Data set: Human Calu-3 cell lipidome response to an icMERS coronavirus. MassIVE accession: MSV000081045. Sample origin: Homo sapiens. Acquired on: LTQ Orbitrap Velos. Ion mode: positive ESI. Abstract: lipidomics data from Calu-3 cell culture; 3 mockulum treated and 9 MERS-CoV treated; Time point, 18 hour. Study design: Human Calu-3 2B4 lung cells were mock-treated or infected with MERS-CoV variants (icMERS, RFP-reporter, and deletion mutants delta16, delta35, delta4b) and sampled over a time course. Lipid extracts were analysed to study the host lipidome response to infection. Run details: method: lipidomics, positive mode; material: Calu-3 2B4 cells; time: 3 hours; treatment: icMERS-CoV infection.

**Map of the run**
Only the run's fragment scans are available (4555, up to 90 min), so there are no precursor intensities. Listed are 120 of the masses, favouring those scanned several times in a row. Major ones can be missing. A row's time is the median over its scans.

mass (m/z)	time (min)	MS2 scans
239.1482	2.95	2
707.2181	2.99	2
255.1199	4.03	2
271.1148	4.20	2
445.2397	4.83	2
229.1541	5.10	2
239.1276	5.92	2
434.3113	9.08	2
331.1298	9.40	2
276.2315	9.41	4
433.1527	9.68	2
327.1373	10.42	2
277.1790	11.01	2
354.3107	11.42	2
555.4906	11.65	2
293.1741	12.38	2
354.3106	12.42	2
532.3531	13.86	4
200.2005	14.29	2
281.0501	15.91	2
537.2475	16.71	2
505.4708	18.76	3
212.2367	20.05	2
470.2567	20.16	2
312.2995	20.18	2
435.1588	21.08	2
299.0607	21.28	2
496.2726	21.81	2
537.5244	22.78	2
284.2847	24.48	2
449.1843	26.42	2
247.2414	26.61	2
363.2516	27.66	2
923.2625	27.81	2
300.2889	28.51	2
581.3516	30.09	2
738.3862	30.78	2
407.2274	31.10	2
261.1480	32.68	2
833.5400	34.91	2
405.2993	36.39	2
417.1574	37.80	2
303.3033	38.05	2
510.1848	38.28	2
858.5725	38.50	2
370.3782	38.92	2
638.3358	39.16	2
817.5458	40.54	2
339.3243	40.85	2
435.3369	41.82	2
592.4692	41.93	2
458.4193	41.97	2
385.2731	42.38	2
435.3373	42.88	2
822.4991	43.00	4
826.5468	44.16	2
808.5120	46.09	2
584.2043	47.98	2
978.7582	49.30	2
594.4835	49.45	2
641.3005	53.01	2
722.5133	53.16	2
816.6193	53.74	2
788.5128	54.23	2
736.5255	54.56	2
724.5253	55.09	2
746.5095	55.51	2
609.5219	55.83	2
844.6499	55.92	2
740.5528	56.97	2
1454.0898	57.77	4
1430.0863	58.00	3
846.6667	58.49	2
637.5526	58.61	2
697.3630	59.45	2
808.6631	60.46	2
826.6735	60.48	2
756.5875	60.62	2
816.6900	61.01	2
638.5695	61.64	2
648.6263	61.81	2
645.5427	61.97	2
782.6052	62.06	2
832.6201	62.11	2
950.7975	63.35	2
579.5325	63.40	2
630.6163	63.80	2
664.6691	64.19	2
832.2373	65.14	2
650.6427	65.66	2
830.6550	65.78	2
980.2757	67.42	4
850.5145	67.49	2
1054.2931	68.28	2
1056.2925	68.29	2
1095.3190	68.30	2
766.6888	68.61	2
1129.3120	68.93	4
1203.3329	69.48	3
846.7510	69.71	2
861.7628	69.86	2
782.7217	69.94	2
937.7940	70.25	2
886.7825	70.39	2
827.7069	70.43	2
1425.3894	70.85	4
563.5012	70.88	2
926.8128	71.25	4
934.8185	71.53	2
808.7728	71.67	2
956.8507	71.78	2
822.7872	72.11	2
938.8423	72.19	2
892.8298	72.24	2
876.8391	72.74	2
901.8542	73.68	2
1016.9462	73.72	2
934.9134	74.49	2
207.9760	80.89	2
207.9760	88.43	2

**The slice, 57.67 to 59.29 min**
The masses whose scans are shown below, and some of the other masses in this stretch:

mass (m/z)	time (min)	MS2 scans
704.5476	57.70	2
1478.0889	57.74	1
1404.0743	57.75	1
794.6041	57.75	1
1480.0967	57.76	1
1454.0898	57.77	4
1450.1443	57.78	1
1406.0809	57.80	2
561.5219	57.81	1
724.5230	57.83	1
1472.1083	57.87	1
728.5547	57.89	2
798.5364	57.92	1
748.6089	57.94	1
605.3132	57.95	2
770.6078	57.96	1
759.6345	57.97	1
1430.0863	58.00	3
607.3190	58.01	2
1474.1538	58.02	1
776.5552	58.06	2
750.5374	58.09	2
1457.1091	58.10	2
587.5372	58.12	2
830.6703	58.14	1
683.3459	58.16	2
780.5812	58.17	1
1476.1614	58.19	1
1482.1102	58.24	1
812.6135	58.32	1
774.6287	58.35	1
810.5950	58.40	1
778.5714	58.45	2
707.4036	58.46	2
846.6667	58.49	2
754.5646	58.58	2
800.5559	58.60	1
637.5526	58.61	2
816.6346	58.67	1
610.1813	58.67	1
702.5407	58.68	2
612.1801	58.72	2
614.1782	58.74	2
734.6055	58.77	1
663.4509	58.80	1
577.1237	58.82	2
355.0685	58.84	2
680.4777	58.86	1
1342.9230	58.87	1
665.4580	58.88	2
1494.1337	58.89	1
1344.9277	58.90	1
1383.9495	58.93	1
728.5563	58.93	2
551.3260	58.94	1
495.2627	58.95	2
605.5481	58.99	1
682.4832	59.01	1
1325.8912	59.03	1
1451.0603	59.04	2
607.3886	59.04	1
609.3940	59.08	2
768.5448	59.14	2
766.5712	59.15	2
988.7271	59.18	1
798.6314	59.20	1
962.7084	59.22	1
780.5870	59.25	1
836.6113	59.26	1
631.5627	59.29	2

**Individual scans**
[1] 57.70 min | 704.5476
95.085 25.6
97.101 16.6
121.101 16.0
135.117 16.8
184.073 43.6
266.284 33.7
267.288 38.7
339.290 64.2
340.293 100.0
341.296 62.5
Ion formula probably C39H77NO7P+. What was isolated is the M+2 isotope of that ion.

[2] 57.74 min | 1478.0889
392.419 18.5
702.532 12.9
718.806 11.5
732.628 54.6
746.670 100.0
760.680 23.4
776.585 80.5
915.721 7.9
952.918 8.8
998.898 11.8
Ion formula probably C82H156N2NaO14P2+. Another ion of the same compound would help confirm this. Much of the strong signal is not assigned to this ion.

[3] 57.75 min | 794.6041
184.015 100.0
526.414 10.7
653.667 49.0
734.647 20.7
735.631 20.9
A weak lead: PC 38:3, C46H86NO8P, [M+H-H2O]+. A better scan would help confirm this.

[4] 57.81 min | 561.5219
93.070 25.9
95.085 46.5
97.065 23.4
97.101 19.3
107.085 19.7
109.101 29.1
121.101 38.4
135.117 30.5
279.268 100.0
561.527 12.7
Ion formula probably C37H69O3+.
Peak formulas, by exact mass:
  561.527 precursor
  279.268 C19H35O+
  135.117 C10H15+
  121.101 C9H13+
  109.101 C8H13+
  107.085 C8H11+
  97.101 C7H13+
  97.065 C6H9O+
  95.085 C7H11+
  93.070 C7H9+

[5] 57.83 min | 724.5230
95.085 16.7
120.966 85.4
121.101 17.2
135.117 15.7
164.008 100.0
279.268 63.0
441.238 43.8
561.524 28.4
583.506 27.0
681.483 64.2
Likely formula C39H76NO7P ([M+Na]+, ion C39H76NNaO7P+).
Peak formulas, by exact mass:
  681.483 C37H71NaO7P+ loss of C2H5N
  583.506 C37H68NaO3+
  441.238 C21H39NaO6P+
  279.268 C19H35O+
  164.008 C2H8NNaO4P+
  135.117 C10H15+
  121.101 C9H13+
  95.085 C7H11+

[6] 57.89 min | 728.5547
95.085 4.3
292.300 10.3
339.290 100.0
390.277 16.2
Likely formula C41H78NO7P ([M+H]+, ion C41H79NO7P+). Class: Glycerophospholipids.
Peak formulas, by exact mass:
  390.277 C20H41NO4P+
  339.290 C21H39O3+
  292.300 C20H38N+
  95.085 C7H11+

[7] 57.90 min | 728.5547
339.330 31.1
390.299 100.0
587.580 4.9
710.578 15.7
A weak lead: PE 36:1, C41H80NO8P, [M+H-H2O]+. A better scan would help confirm this.
Peak formulas, by exact mass:
  390.299 C24H40NO3+

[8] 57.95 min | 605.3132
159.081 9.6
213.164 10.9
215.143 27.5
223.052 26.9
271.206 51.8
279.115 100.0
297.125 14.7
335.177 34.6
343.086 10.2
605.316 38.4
Neutral formula C33H50O6P2 ([M+H]+); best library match Bis (2,4-di-tert-butylphenyl) pentaerythritol diphosphite, SMILES CC(C)(C)c1cc(C(C)(C)C)ccc1OP1OCC2(COP(Oc3ccc(C(C)(C)C)cc3C(C)(C)C)OC2)CO1.
Peak formulas, by exact mass:
  605.316 precursor
  335.177 C19H28O3P+
  279.115 C15H20O3P+
  271.206 C19H27O+
  223.052 C11H12O3P+
  215.143 C15H19O+
  213.164 C16H21+
  159.081 C11H11O+

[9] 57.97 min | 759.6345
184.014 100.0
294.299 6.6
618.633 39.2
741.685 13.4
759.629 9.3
A weak lead: PE-Cer 41:1;O2, C43H87N2O6P, [M+H]+. A better scan would help confirm this.

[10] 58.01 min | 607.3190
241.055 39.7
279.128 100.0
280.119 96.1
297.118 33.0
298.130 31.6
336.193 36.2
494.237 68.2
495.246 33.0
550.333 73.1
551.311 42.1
Ion formula probably C33H51O6P2+. What was isolated is the M+2 isotope of that ion.

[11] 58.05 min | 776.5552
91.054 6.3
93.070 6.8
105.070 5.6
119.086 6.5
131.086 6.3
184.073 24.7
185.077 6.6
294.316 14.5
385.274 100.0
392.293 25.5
The ion is C45H79NO7P+. Class: Glycerophospholipids.
Peak formulas, by exact mass:
  392.293 C20H43NO4P+
  385.274 C25H37O3+
  294.316 C20H40N+
  184.073 C5H15NO4P+
  131.086 C10H11+
  119.086 C9H11+
  105.070 C8H9+
  93.070 C7H9+
  91.054 C7H7+

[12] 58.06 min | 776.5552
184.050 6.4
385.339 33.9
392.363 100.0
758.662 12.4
Ion formula probably C45H79NO7P+. A better scan would help confirm this.

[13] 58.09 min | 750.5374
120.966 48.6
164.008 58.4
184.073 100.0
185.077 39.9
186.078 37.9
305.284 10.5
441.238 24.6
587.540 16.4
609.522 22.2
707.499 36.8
The ion is C41H78NNaO7P+. Class: Glycerophospholipids.
Peak formulas, by exact mass:
  707.499 C39H73NaO7P+ loss of C2H5N
  609.522 C39H70NaO3+
  587.540 C39H71O3+
  441.238 C21H39NaO6P+
  305.284 C21H37O+
  164.008 C2H8NNaO4P+

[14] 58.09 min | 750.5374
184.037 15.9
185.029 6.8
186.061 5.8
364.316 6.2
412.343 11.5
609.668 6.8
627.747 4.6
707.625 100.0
The ion is C41H78NNaO7P+. A better scan would help confirm this. Much of the strong signal is not assigned to this ion.

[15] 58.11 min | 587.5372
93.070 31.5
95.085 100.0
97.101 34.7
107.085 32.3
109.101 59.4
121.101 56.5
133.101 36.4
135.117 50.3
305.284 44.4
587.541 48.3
Ion formula probably C39H71O3+.
Peak formulas, by exact mass:
  587.541 precursor
  305.284 C21H37O+
  135.117 C10H15+
  133.101 C10H13+
  121.101 C9H13+
  109.101 C8H13+
  107.085 C8H11+
  97.101 C7H13+
  95.085 C7H11+
  93.070 C7H9+

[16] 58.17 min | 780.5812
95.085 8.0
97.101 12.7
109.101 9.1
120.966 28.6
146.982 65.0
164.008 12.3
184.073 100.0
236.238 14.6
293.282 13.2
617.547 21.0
Ion formula probably C45H81NO7P+. What was isolated is the M+2 isotope of that ion.

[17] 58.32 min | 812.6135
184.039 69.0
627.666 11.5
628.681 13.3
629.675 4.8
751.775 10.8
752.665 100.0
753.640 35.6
Ion formula probably C46H87NO8P+. Much of the strong signal is not assigned to this ion.

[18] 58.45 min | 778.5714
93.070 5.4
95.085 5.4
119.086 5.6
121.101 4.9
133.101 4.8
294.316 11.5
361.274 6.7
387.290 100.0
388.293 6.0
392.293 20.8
The ion is C45H81NO7P+.
Peak formulas, by exact mass:
  392.293 C20H43NO4P+
  387.290 C25H39O3+
  361.274 C23H37O3+
  294.316 C20H40N+
  133.101 C10H13+
  121.101 C9H13+
  119.086 C9H11+
  95.085 C7H11+
  93.070 C7H9+

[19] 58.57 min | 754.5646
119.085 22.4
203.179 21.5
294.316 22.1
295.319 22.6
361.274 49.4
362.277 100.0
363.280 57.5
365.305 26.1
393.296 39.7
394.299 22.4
Fragments with one fitting formula: 119.085 C9H11+.

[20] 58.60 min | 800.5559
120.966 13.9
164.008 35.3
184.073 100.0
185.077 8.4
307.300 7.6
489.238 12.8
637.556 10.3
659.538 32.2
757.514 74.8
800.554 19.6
Ion formula probably C45H80NNaO7P+. Class: Glycerophospholipids.
Peak formulas, by exact mass:
  800.554 precursor
  757.514 C43H75NaO7P+ loss of C2H5N
  637.556 C43H73O3+
  489.238 C25H39NaO6P+
  307.300 C21H39O+
  164.008 C2H8NNaO4P+

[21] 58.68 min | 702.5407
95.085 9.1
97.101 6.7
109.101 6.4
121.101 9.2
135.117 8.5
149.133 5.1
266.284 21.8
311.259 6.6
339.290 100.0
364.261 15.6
Likely formula C39H76NO7P ([M+H]+, ion C39H77NO7P+). Class: Glycerophospholipids.
Peak formulas, by exact mass:
  364.261 C18H39NO4P+
  339.290 C21H39O3+
  311.259 C19H35O3+
  266.284 C18H36N+
  149.133 C11H17+
  135.117 C10H15+
  121.101 C9H13+
  109.101 C8H13+
  97.101 C7H13+
  95.085 C7H11+

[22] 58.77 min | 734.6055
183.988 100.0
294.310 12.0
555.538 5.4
Ranked ion formulas (unconfirmed): C41H85NO7P+, score 0.17.

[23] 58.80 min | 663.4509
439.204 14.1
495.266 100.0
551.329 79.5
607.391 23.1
Likely Tris(2,4-di-tert-butylphenyl)phosphate, CC(C)(C)c1ccc(OP(=O)(Oc2ccc(C(C)(C)C)cc2C(C)(C)C)Oc2ccc(C(C)(C)C)cc2C(C)(C)C)c(C(C)(C)C)c1 or a close isomer (C42H63O4P, [M+H]+). Class: Organic phosphoric acids and derivatives.
Peak formulas, by exact mass:
  607.391 C38H56O4P+ loss of C4H8
  551.329 C34H48O4P+
  495.266 C30H40O4P+
  439.204 C26H32O4P+
Ranked candidates for C42H63O4P [M+H]+:
  Tris(2,4-di-tert-butylphenyl)phosphate, CC(C)(C)c1ccc(OP(=O)(Oc2ccc(C(C)(C)C)cc2C(C)(C)C)Oc2ccc(C(C)(C)C)cc2C(C)(C)C)c(C(C)(C)C)c1: 0.40
  tris(3,5-ditert-butylphenyl) phosphate, CC(C)(C)c1cc(OP(=O)(Oc2cc(C(C)(C)C)cc(C(C)(C)C)c2)Oc2cc(C(C)(C)C)cc(C(C)(C)C)c2)cc(C(C)(C)C)c1: 0.04
  none of these: 0.56

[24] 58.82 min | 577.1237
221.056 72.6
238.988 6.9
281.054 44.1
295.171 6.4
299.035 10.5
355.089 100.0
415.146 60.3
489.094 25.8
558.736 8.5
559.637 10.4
Reads as siloxane background ion. A better scan would help confirm this.

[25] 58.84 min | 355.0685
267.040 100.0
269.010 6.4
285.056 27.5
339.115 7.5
Reads as siloxane background ion. A better scan would help confirm this.

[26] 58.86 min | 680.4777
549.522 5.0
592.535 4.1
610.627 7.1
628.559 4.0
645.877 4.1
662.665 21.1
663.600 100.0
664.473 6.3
Ion formula probably C42H67NO4P+. Another ion of the same compound would help confirm this. Much of the strong signal is not assigned to this ion.

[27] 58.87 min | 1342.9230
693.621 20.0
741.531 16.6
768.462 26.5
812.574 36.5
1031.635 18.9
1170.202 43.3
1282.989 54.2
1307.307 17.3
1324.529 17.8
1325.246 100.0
The ion is C84H130NO8P2+. Another ion of the same compound would help confirm this. Much of the strong signal is not assigned to this ion.

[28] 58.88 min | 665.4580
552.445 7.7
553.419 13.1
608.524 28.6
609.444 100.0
[M+H]+ of C42H63O4P; best candidate, uncertain: Tris(2,4-di-tert-butylphenyl)phosphate, CC(C)(C)c1ccc(OP(=O)(Oc2ccc(C(C)(C)C)cc2C(C)(C)C)Oc2ccc(C(C)(C)C)cc2C(C)(C)C)c(C(C)(C)C)c1. What was isolated is the M+2 isotope of that ion.

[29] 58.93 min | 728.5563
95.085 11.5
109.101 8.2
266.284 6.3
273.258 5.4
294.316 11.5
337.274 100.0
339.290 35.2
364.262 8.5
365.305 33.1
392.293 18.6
Likely formula C41H78NO7P ([M+H]+, ion C41H79NO7P+). Class: Glycerophospholipids.
Peak formulas, by exact mass:
  392.293 C20H43NO4P+
  365.305 C23H41O3+
  364.262 C18H39NO4P+
  339.290 C21H39O3+
  337.274 C21H37O3+
  294.316 C20H40N+
  273.258 C20H33+
  266.284 C18H36N+
  109.101 C8H13+
  95.085 C7H11+

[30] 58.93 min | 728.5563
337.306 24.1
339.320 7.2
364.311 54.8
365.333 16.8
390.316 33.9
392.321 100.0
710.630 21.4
Ion formula probably C41H79NO7P+. A better scan would help confirm this.
Peak formulas, by exact mass:
  390.316 C28H40N+

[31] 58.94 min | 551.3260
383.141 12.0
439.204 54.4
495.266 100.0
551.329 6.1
[M+H]+ of C34H47O4P; best candidate, uncertain: bis(2,4-ditert-butylphenyl) phenyl phosphate, CC(C)(C)c1ccc(OP(=O)(Oc2ccccc2)Oc2ccc(C(C)(C)C)cc2C(C)(C)C)c(C(C)(C)C)c1. Class: Organic phosphoric acids and derivatives.
Peak formulas, by exact mass:
  551.329 precursor
  495.266 C30H40O4P+ loss of C4H8
  439.204 C26H32O4P+
  383.141 C22H24O4P+
Ranked candidates for C34H47O4P [M+H]+:
  bis(2,4-ditert-butylphenyl) phenyl phosphate, CC(C)(C)c1ccc(OP(=O)(Oc2ccccc2)Oc2ccc(C(C)(C)C)cc2C(C)(C)C)c(C(C)(C)C)c1: 0.54
  none of these: 0.46

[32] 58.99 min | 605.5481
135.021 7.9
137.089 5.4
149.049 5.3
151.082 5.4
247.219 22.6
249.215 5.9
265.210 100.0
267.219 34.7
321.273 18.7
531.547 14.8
The ion is C39H73O4+. A better scan would help confirm this.

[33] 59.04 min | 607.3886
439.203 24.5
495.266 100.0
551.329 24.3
Likely formula C38H55O4P ([M+H]+, ion C38H56O4P+).
Peak formulas, by exact mass:
  551.329 C34H48O4P+ loss of C4H8
  495.266 C30H40O4P+
  439.203 C26H32O4P+
Ranked candidates for C38H55O4P [M+H]+:
  CC(C)(C)c1ccc(OP(=O)(Oc2ccc(C(C)(C)C)cc2C(C)(C)C)Oc2ccc(C(C)(C)C)cc2C(C)(C)C)cc1 (in silico): 0.16
  (2-tert-butylphenyl) bis(2,4-ditert-butylphenyl) phosphate, CC(C)(C)c1ccc(OP(=O)(Oc2ccccc2C(C)(C)C)Oc2ccc(C(C)(C)C)cc2C(C)(C)C)c(C(C)(C)C)c1: 0.04
  none of these: 0.80

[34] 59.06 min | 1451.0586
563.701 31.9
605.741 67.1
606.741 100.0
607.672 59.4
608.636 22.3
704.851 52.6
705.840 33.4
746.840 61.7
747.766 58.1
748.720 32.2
Ion formula probably C79H154NO17P2+. A better scan would help confirm this. Much of the strong signal is not assigned to this ion.

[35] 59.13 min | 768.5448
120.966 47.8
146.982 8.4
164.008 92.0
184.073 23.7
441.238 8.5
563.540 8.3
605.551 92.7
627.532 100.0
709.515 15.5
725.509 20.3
The ion is C41H80NNaO8P+. Class: Glycerophospholipids.
Peak formulas, by exact mass:
  725.509 C39H75NaO8P+ loss of C2H5N
  627.532 C39H72NaO4+
  605.551 C39H73O4+
  441.238 C21H39NaO6P+
  164.008 C2H8NNaO4P+
  146.982 C2H5NaO4P+

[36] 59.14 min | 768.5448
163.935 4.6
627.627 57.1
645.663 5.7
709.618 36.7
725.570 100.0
The ion is C41H80NNaO8P+. A better scan would help confirm this. Much of the strong signal is not assigned to this ion.

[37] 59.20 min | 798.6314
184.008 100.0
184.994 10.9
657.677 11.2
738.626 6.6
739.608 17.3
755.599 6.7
Likely the lipid PC O-38:3 (C46H88NO7P, [M+H]+). A better scan would help confirm this.
Peak formulas, by exact mass:
  755.599 C44H84O7P+ loss of C2H5N

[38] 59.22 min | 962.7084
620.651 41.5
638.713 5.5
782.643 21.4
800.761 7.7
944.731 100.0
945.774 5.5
Ion formula probably C52H100NO14+. A better scan would help confirm this. Much of the strong signal is not assigned to this ion.

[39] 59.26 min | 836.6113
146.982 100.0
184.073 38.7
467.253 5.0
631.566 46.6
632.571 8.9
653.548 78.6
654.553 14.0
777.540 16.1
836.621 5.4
Likely formula C46H88NO8P ([M+Na]+, ion C46H88NNaO8P+). Class: Glycerophospholipids. A better scan would help confirm this.
Peak formulas, by exact mass:
  836.621 precursor
  777.540 C43H79NaO8P+ loss of C3H9N
  467.253 C23H41NaO6P+
  146.982 C2H5NaO4P+

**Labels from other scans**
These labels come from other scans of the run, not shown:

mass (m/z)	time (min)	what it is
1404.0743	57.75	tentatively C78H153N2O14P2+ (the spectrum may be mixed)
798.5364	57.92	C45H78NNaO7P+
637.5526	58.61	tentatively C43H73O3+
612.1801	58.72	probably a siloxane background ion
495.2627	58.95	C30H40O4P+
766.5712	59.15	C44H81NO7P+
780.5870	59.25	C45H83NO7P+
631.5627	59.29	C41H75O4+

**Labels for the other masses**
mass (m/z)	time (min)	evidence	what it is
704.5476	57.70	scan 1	perhaps an isotope peak of C39H77NO7P+
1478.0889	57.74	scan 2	tentatively C82H156N2NaO14P2+ (the spectrum may be mixed)
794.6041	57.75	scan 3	tentatively PC 38:3, C46H86NO8P [M+H-H2O]+
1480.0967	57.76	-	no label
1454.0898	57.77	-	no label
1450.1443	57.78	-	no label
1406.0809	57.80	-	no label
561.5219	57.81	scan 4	tentatively C37H69O3+
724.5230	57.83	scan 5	probably C39H76NO7P [M+Na]+
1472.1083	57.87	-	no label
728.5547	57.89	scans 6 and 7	tentatively PE 36:1, C41H80NO8P [M+H-H2O]+
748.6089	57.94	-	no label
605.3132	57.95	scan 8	putatively Bis (2,4-di-tert-butylphenyl) pentaerythritol diphosphite, C33H50O6P2 [M+H]+, usually a lab contaminant
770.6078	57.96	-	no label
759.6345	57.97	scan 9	tentatively PE-Cer 41:1;O2, C43H87N2O6P [M+H]+
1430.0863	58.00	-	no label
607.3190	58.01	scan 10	perhaps an isotope peak of C33H51O6P2+
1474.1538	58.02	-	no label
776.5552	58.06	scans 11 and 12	C45H79NO7P+
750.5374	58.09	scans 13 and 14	C41H78NNaO7P+
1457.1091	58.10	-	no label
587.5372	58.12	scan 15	tentatively C39H71O3+
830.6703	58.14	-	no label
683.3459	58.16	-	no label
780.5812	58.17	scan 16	perhaps an isotope peak of C45H81NO7P+
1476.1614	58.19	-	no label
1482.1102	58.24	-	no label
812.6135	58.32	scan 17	tentatively C46H87NO8P+ (the spectrum may be mixed)
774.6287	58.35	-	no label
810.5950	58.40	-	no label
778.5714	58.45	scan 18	C45H81NO7P+
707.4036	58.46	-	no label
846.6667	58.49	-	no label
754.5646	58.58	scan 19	no label
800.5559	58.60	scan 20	tentatively C45H80NNaO7P+
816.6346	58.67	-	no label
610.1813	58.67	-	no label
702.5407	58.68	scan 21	probably C39H76NO7P [M+H]+
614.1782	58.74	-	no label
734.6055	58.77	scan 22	no label
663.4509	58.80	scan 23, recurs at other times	likely Tris(2,4-di-tert-butylphenyl)phosphate or an isomer, C42H63O4P [M+H]+, usually a lab contaminant (perhaps background, or a peak's tail)
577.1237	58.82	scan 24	probably a siloxane background ion
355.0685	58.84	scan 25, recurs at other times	probably a siloxane background ion (perhaps background, or a peak's tail)
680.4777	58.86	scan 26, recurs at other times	tentatively C42H67NO4P+ (the spectrum may be mixed) (perhaps background, or a peak's tail)
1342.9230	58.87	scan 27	probably C84H130NO8P2+ (the spectrum may be mixed)
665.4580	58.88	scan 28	perhaps an isotope peak of C42H64O4P+
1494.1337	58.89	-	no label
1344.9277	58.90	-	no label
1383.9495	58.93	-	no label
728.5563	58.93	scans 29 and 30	probably C41H78NO7P [M+H]+
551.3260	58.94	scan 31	tentatively bis(2,4-ditert-butylphenyl) phenyl phosphate, C34H47O4P [M+H]+, usually a lab contaminant
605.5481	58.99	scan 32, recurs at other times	probably C39H73O4+ (perhaps background, or a peak's tail)
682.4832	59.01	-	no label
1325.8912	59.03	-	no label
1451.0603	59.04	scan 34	tentatively C79H154NO17P2+ (the spectrum may be mixed)
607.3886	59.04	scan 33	probably C38H55O4P [M+H]+
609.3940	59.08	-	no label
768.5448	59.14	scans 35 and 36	C41H80NNaO8P+
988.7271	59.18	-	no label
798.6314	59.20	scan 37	likely PC O-38:3, C46H88NO7P [M+H]+
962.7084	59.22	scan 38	tentatively C52H100NO14+ (the spectrum may be mixed)
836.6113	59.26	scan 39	probably C46H88NO8P [M+Na]+